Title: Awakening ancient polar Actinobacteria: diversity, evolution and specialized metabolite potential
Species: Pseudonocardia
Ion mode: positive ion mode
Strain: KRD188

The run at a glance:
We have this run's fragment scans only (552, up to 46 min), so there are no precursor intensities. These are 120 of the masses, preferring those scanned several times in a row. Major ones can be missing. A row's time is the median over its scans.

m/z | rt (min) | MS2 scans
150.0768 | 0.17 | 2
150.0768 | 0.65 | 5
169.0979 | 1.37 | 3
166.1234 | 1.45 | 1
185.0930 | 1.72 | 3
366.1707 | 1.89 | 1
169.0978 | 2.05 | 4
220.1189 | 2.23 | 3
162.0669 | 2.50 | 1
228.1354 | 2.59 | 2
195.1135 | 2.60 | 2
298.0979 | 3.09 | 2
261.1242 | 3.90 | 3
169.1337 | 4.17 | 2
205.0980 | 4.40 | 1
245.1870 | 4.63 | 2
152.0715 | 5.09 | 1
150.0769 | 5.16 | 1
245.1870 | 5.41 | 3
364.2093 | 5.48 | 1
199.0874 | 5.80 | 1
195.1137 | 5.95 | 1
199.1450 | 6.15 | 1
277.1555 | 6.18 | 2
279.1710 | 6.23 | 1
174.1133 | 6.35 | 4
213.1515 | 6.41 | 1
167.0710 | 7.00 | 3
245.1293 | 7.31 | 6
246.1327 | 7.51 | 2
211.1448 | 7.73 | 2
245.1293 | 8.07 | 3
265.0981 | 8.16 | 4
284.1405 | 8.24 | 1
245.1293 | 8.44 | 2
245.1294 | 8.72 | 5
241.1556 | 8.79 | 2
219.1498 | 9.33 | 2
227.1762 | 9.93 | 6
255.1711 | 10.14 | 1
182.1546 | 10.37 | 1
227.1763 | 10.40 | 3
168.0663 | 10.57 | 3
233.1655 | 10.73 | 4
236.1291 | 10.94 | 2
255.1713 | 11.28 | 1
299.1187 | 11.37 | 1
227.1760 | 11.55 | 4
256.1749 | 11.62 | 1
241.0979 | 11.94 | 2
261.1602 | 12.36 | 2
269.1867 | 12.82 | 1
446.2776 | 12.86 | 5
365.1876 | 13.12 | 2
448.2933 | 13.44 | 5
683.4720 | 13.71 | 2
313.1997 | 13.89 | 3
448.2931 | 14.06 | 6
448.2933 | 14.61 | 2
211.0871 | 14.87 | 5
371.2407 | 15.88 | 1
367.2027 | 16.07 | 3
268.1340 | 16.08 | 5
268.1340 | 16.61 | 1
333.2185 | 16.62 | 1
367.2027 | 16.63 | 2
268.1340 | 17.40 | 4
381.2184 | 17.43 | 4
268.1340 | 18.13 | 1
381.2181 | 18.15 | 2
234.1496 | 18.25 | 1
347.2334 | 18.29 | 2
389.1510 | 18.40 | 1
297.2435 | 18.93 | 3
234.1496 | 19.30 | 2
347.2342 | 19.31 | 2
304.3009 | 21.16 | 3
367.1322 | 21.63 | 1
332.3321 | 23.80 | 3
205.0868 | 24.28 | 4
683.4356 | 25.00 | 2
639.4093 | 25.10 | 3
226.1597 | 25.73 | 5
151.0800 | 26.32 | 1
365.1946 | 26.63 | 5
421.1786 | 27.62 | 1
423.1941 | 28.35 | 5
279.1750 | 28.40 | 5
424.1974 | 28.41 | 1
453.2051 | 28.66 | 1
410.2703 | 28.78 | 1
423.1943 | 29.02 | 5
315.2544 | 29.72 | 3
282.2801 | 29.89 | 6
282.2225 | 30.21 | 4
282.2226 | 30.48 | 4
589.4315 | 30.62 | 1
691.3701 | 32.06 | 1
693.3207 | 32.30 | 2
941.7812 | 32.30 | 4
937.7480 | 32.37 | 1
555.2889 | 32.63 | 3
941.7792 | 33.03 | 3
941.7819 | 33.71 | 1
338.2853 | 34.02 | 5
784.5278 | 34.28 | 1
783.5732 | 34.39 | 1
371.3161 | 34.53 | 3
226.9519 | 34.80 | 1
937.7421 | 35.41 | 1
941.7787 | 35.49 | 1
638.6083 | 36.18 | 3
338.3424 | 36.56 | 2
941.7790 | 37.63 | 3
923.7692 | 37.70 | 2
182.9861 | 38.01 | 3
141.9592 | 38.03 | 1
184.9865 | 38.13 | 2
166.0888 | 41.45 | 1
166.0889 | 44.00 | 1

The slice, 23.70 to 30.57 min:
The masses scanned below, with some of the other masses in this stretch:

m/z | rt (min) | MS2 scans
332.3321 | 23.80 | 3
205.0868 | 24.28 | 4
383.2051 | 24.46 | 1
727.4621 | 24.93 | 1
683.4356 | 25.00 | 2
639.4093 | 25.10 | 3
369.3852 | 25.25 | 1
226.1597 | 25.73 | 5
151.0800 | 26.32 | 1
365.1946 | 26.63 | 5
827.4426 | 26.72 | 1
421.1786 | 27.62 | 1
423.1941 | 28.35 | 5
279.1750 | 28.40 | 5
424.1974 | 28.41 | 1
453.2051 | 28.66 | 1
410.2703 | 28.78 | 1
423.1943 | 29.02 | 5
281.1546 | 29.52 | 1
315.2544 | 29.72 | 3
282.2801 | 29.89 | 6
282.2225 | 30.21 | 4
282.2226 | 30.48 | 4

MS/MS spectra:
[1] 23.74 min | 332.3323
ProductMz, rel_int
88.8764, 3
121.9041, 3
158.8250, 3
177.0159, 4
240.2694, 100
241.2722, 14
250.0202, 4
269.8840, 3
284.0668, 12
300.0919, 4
[M]+ of C23H42N; probably Benzyl-dimethyl-tetradecylammonium, CCCCCCCCCCCCCC[N+](C)(C)Cc1ccccc1 or a near isomer. Class: Benzene and substituted derivatives. This scan alone may not settle the call.
Assigned peaks:
- 240.2694: C16H34N+ (C7H8 lost)

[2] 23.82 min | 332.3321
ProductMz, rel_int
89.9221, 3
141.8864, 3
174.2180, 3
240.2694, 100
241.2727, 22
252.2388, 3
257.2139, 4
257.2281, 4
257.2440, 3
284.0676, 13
[M]+ of C23H42N; probably Benzyl-dimethyl-tetradecylammonium, CCCCCCCCCCCCCC[N+](C)(C)Cc1ccccc1 or a near isomer. Class: Benzene and substituted derivatives. This scan alone may not settle the call.
Assigned peaks:
- 240.2694: C16H34N+ (C7H8 lost)

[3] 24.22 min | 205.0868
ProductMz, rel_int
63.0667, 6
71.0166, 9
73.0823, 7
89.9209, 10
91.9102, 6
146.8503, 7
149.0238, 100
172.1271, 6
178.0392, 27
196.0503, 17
Tentative composition C12H13O3+.
Assigned peaks:
- 149.0238: C8H5O3+ (C4H8 lost)

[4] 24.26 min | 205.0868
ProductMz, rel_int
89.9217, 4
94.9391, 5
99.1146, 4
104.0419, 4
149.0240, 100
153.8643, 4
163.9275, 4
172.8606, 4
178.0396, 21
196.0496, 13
The ion is C12H13O3+. This scan alone may not settle the call.
Assigned peaks:
- 149.0240: C8H5O3+ (C4H8 lost)

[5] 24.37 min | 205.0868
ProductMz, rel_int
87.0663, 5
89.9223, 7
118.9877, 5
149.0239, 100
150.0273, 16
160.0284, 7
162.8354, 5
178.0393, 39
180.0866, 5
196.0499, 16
The ion is C12H13O3+. This scan alone may not settle the call.
Assigned peaks:
- 149.0239: C8H5O3+ (C4H8 lost)

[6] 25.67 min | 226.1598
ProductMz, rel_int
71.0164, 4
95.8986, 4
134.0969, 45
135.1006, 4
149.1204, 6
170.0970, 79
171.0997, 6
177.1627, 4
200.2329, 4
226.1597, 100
The ion is C16H20N+. This scan alone may not settle the call.
Assigned peaks:
- 226.1597: precursor
- 170.0970: C12H12N+ (C4H8 lost)
- 134.0969: C9H12N+ (C7H8 lost)

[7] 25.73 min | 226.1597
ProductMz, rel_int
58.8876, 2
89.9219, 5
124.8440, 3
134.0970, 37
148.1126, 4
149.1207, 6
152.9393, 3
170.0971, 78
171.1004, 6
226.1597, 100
The ion is C16H20N+. This scan alone may not settle the call.
Assigned peaks:
- 226.1597: precursor
- 170.0971: C12H12N+ (C4H8 lost)
- 148.1126: C10H14N+ (C6H6 lost)
- 134.0970: C9H12N+ (C7H8 lost)

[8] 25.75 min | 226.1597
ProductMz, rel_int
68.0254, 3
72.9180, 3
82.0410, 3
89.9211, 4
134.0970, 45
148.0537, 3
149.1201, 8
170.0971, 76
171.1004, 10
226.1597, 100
The ion is C16H20N+. This scan alone may not settle the call.
Assigned peaks:
- 226.1597: precursor
- 170.0971: C12H12N+ (C4H8 lost)
- 149.1201: C10H15N+•
- 134.0970: C9H12N+ (C7H8 lost)

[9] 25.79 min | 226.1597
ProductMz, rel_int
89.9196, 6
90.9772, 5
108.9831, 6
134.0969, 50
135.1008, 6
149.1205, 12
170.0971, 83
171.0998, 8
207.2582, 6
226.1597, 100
The ion is C16H20N+. This scan alone may not settle the call.
Assigned peaks:
- 226.1597: precursor
- 170.0971: C12H12N+ (C4H8 lost)
- 149.1205: C10H15N+•
- 134.0969: C9H12N+ (C7H8 lost)

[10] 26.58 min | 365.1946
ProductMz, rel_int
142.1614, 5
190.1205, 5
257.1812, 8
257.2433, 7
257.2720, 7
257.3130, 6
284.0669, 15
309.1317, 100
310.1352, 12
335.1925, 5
Tentative composition C18H30NaO6+. This scan alone may not settle the call.
Assigned peaks:
- 309.1317: C14H22NaO6+ (C4H8 lost)

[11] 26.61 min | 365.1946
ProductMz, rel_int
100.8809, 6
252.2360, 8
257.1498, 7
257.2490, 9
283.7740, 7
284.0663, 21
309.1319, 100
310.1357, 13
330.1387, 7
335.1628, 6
Tentative composition C18H30NaO6+. This scan alone may not settle the call.
Assigned peaks:
- 309.1319: C14H22NaO6+ (C4H8 lost)
Structure candidates for C18H30O6 [M+Na]+, most likely first:
- tributyl (Z)-prop-1-ene-1,2,3-tricarboxylate, CCCCOC(=O)C=C(CC(=O)OCCCC)C(=O)OCCCC: 8%
- tris(2-methylpropyl) (E)-prop-1-ene-1,2,3-tricarboxylate, CC(C)COC(=O)C=C(CC(=O)OCC(C)C)C(=O)OCC(C)C: 3%
- not listed: 89%

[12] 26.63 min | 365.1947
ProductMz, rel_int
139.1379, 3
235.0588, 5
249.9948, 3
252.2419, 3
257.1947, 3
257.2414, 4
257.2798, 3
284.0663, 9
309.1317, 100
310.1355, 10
Tentative composition C18H30NaO6+. This scan alone may not settle the call.
Assigned peaks:
- 309.1317: C14H22NaO6+ (C4H8 lost)
- 235.0588: C10H12NaO5+
Structure candidates for C18H30O6 [M+Na]+, most likely first:
- tributyl (Z)-prop-1-ene-1,2,3-tricarboxylate, CCCCOC(=O)C=C(CC(=O)OCCCC)C(=O)OCCCC: 8%
- tris(2-methylpropyl) (E)-prop-1-ene-1,2,3-tricarboxylate, CC(C)COC(=O)C=C(CC(=O)OCC(C)C)C(=O)OCC(C)C: 3%
- not listed: 89%

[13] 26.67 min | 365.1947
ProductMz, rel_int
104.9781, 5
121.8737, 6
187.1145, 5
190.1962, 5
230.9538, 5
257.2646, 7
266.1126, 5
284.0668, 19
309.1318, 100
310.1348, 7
Tentative composition C18H30NaO6+. This scan alone may not settle the call.
Assigned peaks:
- 309.1318: C14H22NaO6+ (C4H8 lost)
Structure candidates for C18H30O6 [M+Na]+, most likely first:
- tributyl (Z)-prop-1-ene-1,2,3-tricarboxylate, CCCCOC(=O)C=C(CC(=O)OCCCC)C(=O)OCCCC: 8%
- tris(2-methylpropyl) (E)-prop-1-ene-1,2,3-tricarboxylate, CC(C)COC(=O)C=C(CC(=O)OCC(C)C)C(=O)OCC(C)C: 3%
- not listed: 89%

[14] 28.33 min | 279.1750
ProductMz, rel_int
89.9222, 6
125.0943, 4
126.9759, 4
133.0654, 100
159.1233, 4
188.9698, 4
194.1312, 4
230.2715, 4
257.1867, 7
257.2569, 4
Tentative composition C20H23O+. This scan alone may not settle the call.
Assigned peaks:
- 133.0654: C9H9O+

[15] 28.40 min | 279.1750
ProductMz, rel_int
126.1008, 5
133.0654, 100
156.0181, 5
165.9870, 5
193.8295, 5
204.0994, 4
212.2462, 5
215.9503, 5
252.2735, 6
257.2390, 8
Tentative composition C20H23O+. This scan alone may not settle the call.
Assigned peaks:
- 133.0654: C9H9O+

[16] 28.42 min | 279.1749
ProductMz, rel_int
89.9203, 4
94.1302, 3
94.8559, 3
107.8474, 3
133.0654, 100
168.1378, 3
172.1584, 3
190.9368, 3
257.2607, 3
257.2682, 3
Tentative composition C20H23O+. This scan alone may not settle the call.
Assigned peaks:
- 133.0654: C9H9O+

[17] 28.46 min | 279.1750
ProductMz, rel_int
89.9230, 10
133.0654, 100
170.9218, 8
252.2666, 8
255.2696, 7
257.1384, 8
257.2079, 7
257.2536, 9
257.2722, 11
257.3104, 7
Tentative composition C20H23O+. This scan alone may not settle the call.
Assigned peaks:
- 133.0654: C9H9O+

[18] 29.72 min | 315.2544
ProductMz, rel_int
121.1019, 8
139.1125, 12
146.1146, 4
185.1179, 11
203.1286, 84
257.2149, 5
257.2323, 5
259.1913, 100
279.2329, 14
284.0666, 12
[M+H]+ of C18H34O4, probably Dibutyl sebacate, CCCCOC(=O)CCCCCCCCC(=O)OCCCC. Class: Fatty Acyls.
Assigned peaks:
- 279.2329: C18H31O2+ (2 H2O lost)
- 259.1913: C14H27O4+ (piece *OC(=O)CCCCCCCCC(=O)OCCCC)
- 203.1286: C10H19O4+
- 185.1179: C10H17O3+
- 139.1125: C9H15O+
- 121.1019: C9H13+
Structure candidates for C18H34O4 [M+H]+, most likely first:
- Dibutyl sebacate, CCCCOC(=O)CCCCCCCCC(=O)OCCCC: 84%
- not listed: 16%

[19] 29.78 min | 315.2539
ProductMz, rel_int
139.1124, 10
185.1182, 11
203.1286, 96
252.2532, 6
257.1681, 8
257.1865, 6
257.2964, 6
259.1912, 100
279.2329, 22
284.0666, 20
Neutral losses: 2 H2O to 279.2329, C4H8 to 259.1912. Tentative formulas, best first: C18H35O4+, score 0.66. If right, neutral C18H34O4, [M+H]+. If C18H35O4+: fragment formulas: 279.2329 C18H31O2+, 259.1912 C14H27O4+, 203.1286 C10H19O4+, 185.1182 C10H17O3+, 139.1124 C9H15O+.

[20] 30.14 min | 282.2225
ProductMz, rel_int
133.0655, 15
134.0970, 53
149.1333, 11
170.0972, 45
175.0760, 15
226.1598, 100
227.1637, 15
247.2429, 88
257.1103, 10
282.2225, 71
Neutral losses: C4H8 to 226.1598. Fragments with one fitting formula: 170.0972 C12H12N+, 149.1333 C11H17+, 134.0970 C9H12N+.

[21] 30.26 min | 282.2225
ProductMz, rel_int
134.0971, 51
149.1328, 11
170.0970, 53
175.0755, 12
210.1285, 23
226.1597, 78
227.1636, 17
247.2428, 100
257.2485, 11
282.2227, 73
Ion C20H28N+, likely [M+H]+ of C20H27N; structure open. Class: Benzene and substituted derivatives.
Assigned peaks:
- 282.2227: precursor
- 226.1597: C16H20N+ (C4H8 lost)
- 210.1285: C15H16N+ (C5H12 lost)
- 170.0970: C12H12N+
- 149.1328: C11H17+
- 134.0971: C9H12N+
Structure candidates for C20H27N [M+H]+, most likely first:
- DBDPA, CC(C)(C)c1ccc(Nc2ccc(C(C)(C)C)cc2)cc1: 28%
- not listed: 72%

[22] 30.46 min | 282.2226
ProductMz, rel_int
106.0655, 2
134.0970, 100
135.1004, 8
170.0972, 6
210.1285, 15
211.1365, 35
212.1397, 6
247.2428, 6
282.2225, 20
[M+H]+ of C20H27N; best candidate, uncertain: N-phenyl-4-(2,4,4-trimethylpentan-2-yl)aniline, CC(C)(C)CC(C)(C)c1ccc(Nc2ccccc2)cc1. Class: Benzene and substituted derivatives.
Assigned peaks:
- 282.2225: precursor
- 211.1365: C15H17N+•
- 210.1285: C15H16N+ (C5H12 lost)
- 170.0972: C12H12N+
- 134.0970: C9H12N+
Structure candidates for C20H27N [M+H]+, most likely first:
- N-phenyl-4-(2,4,4-trimethylpentan-2-yl)aniline, CC(C)(C)CC(C)(C)c1ccc(Nc2ccccc2)cc1: 57%
- DBDPA, CC(C)(C)c1ccc(Nc2ccc(C(C)(C)C)cc2)cc1: 10%
- 4-(2-methylheptan-2-yl)-N-phenylaniline, CCCCCC(C)(C)c1ccc(Nc2ccccc2)cc1: 6%
- not listed: 27%

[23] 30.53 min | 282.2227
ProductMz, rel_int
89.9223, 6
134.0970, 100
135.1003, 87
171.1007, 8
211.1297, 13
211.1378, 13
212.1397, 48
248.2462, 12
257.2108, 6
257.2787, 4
Ion C20H28N+, likely [M+H]+ of C20H27N; structure open. Much of the strong signal is not assigned to this ion.

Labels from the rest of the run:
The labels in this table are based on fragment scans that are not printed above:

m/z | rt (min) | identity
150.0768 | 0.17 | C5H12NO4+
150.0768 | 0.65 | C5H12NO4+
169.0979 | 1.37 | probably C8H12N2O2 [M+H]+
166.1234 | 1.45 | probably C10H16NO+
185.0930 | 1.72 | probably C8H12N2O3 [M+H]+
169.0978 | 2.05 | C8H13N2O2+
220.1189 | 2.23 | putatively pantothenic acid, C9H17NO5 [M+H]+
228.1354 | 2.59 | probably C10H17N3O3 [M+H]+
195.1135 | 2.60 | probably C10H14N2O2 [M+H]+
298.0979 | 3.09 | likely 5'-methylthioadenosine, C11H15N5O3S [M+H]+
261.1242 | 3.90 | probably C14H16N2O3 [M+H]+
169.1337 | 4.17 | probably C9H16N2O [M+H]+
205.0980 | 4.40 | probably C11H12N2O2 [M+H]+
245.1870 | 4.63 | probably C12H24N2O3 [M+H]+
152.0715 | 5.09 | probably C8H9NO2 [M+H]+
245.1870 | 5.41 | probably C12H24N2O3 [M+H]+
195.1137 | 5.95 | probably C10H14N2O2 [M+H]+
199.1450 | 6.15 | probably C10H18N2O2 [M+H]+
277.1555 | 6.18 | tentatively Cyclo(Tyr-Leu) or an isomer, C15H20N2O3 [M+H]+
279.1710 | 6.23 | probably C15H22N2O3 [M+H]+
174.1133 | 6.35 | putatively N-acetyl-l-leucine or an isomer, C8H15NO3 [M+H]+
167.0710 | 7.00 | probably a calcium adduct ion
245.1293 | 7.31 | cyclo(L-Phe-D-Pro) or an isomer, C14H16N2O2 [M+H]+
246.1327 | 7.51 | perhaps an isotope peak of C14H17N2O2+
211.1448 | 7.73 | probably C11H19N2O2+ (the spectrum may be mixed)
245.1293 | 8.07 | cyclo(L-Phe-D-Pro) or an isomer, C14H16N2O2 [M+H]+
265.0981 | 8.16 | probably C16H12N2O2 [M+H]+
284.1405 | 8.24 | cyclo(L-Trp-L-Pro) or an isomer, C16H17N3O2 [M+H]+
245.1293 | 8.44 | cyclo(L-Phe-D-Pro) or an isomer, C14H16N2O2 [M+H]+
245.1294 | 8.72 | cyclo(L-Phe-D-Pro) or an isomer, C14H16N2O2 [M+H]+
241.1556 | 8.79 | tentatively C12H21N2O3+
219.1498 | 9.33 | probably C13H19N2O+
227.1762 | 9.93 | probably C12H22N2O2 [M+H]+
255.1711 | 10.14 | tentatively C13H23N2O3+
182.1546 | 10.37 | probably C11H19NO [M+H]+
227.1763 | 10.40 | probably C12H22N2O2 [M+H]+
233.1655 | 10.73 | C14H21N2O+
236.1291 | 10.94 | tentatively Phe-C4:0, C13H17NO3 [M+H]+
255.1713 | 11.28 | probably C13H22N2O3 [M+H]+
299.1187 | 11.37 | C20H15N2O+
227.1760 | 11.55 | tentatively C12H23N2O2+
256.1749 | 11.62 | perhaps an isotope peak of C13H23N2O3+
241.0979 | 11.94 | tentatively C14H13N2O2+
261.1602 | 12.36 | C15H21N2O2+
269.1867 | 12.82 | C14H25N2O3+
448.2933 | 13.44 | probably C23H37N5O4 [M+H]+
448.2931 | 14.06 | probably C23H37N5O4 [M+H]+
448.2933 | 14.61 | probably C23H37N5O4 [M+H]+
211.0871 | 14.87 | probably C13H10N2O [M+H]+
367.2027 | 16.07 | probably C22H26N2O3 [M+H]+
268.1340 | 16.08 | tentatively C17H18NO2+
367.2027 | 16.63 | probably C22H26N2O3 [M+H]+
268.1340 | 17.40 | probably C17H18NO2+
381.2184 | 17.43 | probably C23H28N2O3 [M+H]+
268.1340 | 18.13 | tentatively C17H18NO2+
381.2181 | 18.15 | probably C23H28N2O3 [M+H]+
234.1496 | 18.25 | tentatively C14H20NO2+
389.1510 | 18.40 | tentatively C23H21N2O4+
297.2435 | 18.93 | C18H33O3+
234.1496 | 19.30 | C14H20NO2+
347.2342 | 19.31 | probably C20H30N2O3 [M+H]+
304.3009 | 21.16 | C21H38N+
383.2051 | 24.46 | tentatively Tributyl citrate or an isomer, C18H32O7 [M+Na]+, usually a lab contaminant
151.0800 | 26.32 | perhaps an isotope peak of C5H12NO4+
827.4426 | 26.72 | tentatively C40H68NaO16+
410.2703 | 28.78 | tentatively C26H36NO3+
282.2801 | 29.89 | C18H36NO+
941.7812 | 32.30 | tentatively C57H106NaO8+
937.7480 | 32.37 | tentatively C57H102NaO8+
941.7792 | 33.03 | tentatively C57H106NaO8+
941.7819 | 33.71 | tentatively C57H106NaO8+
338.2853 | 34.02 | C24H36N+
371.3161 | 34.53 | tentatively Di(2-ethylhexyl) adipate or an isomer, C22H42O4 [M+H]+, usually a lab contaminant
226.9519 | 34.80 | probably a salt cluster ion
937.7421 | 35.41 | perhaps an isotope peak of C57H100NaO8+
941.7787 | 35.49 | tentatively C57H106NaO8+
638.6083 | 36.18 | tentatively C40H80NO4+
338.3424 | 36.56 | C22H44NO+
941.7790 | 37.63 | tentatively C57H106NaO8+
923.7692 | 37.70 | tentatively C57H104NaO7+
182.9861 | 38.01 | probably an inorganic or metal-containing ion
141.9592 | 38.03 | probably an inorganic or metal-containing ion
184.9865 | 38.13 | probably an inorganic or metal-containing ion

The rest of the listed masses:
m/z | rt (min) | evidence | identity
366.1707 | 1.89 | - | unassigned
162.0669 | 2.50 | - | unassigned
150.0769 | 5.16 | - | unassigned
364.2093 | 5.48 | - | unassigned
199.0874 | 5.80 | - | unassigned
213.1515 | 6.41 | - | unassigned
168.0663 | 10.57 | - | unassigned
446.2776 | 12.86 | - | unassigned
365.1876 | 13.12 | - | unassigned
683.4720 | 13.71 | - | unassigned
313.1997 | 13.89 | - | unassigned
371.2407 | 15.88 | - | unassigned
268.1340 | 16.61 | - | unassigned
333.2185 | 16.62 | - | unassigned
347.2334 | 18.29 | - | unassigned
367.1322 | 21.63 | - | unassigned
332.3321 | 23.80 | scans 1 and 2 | likely Benzyl-dimethyl-tetradecylammonium or an isomer, C23H42N [M]+, usually a lab contaminant
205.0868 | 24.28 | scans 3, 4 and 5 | tentatively C12H13O3+
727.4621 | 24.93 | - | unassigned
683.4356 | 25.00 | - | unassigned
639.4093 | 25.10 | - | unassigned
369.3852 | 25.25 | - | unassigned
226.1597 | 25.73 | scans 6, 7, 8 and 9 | probably C16H20N+
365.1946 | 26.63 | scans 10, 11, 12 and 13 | tentatively C18H30NaO6+
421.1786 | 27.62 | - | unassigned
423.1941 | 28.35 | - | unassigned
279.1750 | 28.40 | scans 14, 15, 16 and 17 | tentatively C20H23O+
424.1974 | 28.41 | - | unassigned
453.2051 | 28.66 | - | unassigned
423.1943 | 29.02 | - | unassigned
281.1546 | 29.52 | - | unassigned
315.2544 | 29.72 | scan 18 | likely Dibutyl sebacate, C18H34O4 [M+H]+, usually a lab contaminant
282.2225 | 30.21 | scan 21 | probably C20H27N [M+H]+
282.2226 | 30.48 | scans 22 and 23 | tentatively N-phenyl-4-(2,4,4-trimethylpentan-2-yl)aniline, C20H27N [M+H]+, usually a lab contaminant
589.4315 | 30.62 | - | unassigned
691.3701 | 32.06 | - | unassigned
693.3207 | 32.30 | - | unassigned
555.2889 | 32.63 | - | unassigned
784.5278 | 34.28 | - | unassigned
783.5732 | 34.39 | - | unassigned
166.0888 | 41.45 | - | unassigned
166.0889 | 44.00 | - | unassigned